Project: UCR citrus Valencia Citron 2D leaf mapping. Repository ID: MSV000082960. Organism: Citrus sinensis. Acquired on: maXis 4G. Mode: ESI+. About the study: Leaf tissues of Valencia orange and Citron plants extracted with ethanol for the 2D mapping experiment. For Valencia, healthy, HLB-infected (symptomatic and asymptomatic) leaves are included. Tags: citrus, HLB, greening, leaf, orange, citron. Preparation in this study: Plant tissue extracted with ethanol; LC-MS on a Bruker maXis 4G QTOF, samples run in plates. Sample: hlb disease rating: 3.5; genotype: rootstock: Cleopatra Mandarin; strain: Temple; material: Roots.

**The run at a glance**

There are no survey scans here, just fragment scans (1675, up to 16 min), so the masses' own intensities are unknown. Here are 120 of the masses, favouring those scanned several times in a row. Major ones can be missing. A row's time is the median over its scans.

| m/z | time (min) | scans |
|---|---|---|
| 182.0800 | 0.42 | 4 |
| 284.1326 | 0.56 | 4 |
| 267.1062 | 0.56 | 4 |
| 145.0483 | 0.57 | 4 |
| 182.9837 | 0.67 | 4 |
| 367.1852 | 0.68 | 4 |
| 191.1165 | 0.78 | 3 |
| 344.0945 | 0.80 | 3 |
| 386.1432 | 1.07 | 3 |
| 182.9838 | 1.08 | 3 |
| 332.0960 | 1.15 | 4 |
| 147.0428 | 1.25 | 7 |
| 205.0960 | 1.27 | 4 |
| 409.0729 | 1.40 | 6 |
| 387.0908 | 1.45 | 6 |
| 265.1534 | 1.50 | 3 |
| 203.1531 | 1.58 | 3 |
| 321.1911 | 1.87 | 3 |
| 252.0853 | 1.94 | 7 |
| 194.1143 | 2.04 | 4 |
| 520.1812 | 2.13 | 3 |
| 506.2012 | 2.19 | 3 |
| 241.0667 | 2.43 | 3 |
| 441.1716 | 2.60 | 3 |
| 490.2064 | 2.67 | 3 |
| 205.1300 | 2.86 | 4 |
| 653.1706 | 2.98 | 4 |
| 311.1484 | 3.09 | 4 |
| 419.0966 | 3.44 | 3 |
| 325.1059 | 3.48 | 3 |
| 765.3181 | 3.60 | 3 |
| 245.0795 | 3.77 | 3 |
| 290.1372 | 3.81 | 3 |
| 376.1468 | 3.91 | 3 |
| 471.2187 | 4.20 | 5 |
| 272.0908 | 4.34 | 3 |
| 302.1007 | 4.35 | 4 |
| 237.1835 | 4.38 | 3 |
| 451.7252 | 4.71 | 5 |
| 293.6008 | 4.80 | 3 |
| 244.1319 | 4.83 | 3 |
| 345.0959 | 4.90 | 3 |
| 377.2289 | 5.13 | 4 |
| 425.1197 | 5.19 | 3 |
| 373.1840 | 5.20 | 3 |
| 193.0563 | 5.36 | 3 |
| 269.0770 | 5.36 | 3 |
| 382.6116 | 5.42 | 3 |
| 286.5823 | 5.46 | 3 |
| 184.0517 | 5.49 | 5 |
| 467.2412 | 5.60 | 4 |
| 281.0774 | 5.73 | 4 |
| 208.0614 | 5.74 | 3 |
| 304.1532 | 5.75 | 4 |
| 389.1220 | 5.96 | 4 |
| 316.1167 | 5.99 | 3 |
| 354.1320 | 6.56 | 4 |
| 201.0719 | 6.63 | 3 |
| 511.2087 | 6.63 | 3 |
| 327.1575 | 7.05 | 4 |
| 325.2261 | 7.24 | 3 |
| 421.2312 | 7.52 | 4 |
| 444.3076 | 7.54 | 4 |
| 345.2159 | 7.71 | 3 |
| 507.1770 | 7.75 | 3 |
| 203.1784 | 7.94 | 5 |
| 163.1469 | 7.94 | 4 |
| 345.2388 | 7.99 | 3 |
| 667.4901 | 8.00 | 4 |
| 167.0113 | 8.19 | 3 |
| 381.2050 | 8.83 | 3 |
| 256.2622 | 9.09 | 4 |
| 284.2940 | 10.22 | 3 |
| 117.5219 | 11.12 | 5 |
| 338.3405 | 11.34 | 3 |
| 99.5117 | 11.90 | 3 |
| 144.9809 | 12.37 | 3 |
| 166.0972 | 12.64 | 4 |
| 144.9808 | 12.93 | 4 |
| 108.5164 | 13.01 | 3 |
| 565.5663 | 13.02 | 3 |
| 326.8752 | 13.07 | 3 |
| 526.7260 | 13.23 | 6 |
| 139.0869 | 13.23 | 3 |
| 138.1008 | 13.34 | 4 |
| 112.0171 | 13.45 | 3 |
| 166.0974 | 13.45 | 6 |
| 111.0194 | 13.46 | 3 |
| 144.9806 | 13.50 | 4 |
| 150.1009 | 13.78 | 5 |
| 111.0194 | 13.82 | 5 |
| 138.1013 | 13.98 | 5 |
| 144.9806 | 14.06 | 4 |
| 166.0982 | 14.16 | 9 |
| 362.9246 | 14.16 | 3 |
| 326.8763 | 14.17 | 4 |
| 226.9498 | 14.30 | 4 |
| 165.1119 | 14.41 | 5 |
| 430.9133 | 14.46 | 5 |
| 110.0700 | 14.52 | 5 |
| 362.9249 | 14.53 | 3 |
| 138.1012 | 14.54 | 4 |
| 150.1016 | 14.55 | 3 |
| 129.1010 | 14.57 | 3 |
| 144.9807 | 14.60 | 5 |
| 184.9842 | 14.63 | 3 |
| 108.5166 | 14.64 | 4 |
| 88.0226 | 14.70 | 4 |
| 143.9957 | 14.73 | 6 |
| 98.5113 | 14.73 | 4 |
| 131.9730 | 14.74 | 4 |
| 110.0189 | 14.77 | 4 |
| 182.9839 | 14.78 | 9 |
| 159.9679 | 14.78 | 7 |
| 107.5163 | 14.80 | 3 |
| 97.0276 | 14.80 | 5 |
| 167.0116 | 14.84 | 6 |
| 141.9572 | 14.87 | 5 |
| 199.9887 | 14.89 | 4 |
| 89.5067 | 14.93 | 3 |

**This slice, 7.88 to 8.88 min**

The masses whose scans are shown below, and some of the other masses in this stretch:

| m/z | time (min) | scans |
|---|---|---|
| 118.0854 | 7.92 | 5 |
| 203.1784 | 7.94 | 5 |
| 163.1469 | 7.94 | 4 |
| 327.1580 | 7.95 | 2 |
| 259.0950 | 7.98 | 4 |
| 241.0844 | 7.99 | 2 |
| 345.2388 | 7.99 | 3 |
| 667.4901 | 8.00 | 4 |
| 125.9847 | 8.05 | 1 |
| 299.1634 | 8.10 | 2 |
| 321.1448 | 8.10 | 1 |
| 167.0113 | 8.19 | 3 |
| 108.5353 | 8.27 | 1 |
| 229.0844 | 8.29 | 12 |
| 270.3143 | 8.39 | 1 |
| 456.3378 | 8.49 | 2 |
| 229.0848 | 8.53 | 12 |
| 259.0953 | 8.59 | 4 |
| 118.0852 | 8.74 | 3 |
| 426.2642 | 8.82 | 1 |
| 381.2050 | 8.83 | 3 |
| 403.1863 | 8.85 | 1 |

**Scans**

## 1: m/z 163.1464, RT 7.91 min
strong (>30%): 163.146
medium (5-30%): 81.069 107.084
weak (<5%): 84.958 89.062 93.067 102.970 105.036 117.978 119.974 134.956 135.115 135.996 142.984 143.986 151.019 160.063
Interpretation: Ion formula C12H19+; adduct and structure open. A better scan would help confirm this.
Annotated peaks:
81.069 C6H9+ (C6H10 lost)
107.084 C8H11+ (C4H8 lost)
135.115 C10H15+ (C2H4 lost)
163.146 precursor

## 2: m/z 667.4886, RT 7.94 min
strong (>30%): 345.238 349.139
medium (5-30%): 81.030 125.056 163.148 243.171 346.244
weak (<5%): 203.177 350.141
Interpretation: Ion formula probably C40H68NaO6+.
Annotated peaks:
81.030 C3H6NaO+
125.056 C5H10NaO2+
163.148 C12H19+

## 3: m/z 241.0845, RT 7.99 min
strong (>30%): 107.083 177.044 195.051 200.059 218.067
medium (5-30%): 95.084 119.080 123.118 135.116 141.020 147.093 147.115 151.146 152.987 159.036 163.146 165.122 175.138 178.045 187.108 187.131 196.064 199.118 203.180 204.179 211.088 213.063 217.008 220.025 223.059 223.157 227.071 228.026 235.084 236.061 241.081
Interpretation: Ion formula probably C15H13O3+. A better scan would help confirm this. Some main peaks are unassigned, so the spectrum may be mixed.

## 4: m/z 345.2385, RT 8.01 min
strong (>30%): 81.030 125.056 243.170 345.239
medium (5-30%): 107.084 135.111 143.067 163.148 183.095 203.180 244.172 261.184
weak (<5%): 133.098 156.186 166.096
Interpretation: C20H34NaO3+; most likely C20H34O3 as [M+Na]+. No structure assigned.
Annotated peaks:
81.030 C3H6NaO+
125.056 C5H10NaO2+
143.067 C5H12NaO3+
163.148 C12H19+ (C8H15NaO3 lost)
243.170 C15H24NaO+ (C5H10O2 lost)
261.184 C17H25O2+
345.239 precursor
Structure candidates for C20H34O3 [M+Na]+, most likely first:
CC(C)CC(=O)OC1CC2(C)OC(C)(C)C1CC1C(C)CCC12 (0.11)
CC1=CCC2(C)CCC(O)(C(C)C)C2C(OC(=O)CC(C)C)C1 (0.05)
CCC(C)C(=O)OC(C)(C)C12CC3CC(C1)C(C(C)(C)O)(C3)C2 (0.04)
none of these (0.80)

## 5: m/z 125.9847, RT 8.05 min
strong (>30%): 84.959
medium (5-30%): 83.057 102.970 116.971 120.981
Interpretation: Reads as calcium adduct ion (CaC3H4NO2+).

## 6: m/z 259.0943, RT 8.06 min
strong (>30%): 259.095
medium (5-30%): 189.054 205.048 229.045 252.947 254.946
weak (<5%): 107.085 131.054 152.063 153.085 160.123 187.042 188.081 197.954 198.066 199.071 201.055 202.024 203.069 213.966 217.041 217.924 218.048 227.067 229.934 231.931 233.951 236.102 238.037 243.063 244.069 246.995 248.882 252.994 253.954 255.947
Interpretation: Ion formula C15H15O4+; adduct and structure open. A better scan would help confirm this.

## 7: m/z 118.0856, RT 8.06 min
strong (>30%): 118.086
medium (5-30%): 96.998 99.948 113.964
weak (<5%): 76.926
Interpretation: Ion formula probably C5H12NO2+.

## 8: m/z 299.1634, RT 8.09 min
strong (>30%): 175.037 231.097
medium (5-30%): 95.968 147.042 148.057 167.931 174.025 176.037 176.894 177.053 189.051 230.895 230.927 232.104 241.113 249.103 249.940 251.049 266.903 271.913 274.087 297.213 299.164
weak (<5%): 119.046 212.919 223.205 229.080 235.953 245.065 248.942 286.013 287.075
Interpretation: Ion formula C19H23O3+; adduct and structure open. A better scan would help confirm this. Some main peaks are unassigned, so the spectrum may be mixed.

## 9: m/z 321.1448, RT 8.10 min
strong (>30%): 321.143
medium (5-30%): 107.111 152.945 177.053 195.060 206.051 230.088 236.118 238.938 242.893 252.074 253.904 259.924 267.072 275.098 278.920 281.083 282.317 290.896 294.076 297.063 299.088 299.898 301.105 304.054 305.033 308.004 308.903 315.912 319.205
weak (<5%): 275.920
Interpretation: Ion formula C19H22NaO3+; adduct and structure open. This ion alone may not settle the call.

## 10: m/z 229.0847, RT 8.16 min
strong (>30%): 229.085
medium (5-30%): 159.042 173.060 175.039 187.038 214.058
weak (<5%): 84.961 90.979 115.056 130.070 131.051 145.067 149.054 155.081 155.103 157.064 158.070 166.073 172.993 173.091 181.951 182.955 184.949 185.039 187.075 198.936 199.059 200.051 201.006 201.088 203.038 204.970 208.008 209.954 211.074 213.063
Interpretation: Ion formula C14H13O3+; adduct and structure open.
Annotated peaks:
157.064 C11H9O+ (C3H4O2 lost)
159.042 C10H7O2+ (C4H6O lost)
173.060 C11H9O2+ (C3H4O lost)
175.039 C10H7O3+ (C4H6 lost)
187.038 C11H7O3+ (C3H6 lost)
187.075 C12H11O2+ (C2H2O lost)
201.088 C13H13O2+ (CO lost)
211.074 C14H11O2+ (H2O lost)
229.085 precursor

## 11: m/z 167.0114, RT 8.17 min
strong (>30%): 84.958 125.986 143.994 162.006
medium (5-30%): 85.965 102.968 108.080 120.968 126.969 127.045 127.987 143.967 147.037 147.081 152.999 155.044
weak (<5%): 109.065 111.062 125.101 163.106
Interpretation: Likely inorganic or metal-containing ion.

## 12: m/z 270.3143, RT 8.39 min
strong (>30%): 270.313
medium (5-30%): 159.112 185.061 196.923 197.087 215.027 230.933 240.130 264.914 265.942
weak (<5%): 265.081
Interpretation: Ion formula C18H40N+; adduct and structure open. A better scan would help confirm this.

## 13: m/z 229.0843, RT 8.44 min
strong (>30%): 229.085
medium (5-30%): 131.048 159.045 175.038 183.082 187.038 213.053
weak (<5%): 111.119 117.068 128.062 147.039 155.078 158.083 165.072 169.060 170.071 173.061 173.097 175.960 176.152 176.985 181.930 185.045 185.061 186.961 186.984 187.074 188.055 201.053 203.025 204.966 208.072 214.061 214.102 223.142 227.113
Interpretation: Ion formula C14H13O3+; adduct and structure open. A better scan would help confirm this.

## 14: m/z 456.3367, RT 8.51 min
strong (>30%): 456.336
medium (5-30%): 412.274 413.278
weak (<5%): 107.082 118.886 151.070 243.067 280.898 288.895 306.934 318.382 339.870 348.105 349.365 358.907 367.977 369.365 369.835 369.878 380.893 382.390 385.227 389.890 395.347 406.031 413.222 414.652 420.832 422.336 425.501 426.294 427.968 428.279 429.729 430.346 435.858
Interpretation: C31H42N3+; most likely C31H42N3 as [M]+. No structure assigned.
Annotated peaks:
412.274 C28H34N3+ (C3H8 lost)
456.336 precursor
Structure candidates for C31H42N3 [M]+, most likely first:
ethyl violet, CCN(CC)c1ccc(C(=C2C=CC(=[N+](CC)CC)C=C2)c2ccc(N(CC)CC)cc2)cc1 (0.47)
none of these (0.53)

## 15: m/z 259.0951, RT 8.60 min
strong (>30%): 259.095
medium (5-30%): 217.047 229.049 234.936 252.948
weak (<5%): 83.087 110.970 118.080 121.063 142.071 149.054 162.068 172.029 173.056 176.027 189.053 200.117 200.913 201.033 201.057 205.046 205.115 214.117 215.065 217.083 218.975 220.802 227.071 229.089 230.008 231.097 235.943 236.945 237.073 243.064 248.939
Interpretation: Ion formula probably C15H15O4+.

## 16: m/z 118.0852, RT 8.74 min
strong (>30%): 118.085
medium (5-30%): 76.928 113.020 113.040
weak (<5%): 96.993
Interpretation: Ion formula probably C5H12NO2+. A better scan would help confirm this.

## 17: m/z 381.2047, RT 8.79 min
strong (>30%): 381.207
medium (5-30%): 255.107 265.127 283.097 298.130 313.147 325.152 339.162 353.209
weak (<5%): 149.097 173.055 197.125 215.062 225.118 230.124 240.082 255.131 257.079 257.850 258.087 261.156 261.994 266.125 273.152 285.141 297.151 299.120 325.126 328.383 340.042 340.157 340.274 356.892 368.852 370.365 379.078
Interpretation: Ion formula probably C24H29O4+. A better scan would help confirm this.

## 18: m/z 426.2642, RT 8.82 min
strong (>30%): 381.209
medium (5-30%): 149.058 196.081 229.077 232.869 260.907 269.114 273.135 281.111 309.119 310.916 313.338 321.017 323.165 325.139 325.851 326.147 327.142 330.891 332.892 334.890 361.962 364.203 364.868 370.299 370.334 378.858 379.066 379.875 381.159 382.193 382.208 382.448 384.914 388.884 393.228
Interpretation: Ion formula probably C26H36NO4+. A better scan would help confirm this.

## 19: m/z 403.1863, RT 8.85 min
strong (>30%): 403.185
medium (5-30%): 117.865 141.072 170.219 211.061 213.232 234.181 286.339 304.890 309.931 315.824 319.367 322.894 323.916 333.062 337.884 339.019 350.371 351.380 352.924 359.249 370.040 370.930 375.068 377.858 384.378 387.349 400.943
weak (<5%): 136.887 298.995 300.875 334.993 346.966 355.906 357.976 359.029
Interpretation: Ion formula probably C24H28NaO4+. This ion alone may not settle the call.

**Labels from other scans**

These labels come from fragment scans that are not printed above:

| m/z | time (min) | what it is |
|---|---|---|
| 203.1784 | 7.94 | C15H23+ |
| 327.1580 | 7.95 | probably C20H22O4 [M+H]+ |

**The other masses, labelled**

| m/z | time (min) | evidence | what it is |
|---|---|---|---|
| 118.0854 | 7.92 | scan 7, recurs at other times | tentatively C5H12NO2+ (perhaps background, or a peak's tail) |
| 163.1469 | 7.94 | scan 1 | probably C12H19+ |
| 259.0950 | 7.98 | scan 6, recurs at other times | probably C15H15O4+ (perhaps background, or a peak's tail) |
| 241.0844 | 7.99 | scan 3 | tentatively C15H13O3+ (the spectrum may be mixed) |
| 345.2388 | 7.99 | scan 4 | probably C20H34O3 [M+Na]+ |
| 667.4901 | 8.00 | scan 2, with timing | probably [2M+Na]+ of the molecule that gives 345.2388 (C20H34O3) |
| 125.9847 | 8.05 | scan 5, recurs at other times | probably a calcium adduct ion (perhaps background, or a peak's tail) |
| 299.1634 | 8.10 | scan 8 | probably C19H23O3+ (the spectrum may be mixed) |
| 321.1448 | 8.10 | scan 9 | probably C19H22NaO3+ |
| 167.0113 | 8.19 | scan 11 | probably an inorganic or metal-containing ion |
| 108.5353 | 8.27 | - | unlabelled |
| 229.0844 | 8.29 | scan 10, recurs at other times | C14H13O3+ (perhaps background, or a peak's tail) |
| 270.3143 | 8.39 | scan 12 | probably C18H40N+ |
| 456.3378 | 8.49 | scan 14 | probably C31H42N3 [M]+ |
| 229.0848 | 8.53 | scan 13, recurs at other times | probably C14H13O3+ (perhaps background, or a peak's tail) |
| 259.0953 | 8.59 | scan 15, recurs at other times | tentatively C15H15O4+ (perhaps background, or a peak's tail) |
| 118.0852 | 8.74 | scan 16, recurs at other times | tentatively C5H12NO2+ (perhaps background, or a peak's tail) |
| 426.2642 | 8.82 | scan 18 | tentatively C26H36NO4+ |
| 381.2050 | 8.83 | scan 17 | tentatively C24H29O4+ |
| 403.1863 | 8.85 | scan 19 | tentatively C24H28NaO4+ |

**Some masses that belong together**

- At 7.99 min, 2 masses probably come from one molecule, C20H34O3: 345.2388 [M+Na]+ and 667.4901 [2M+Na]+.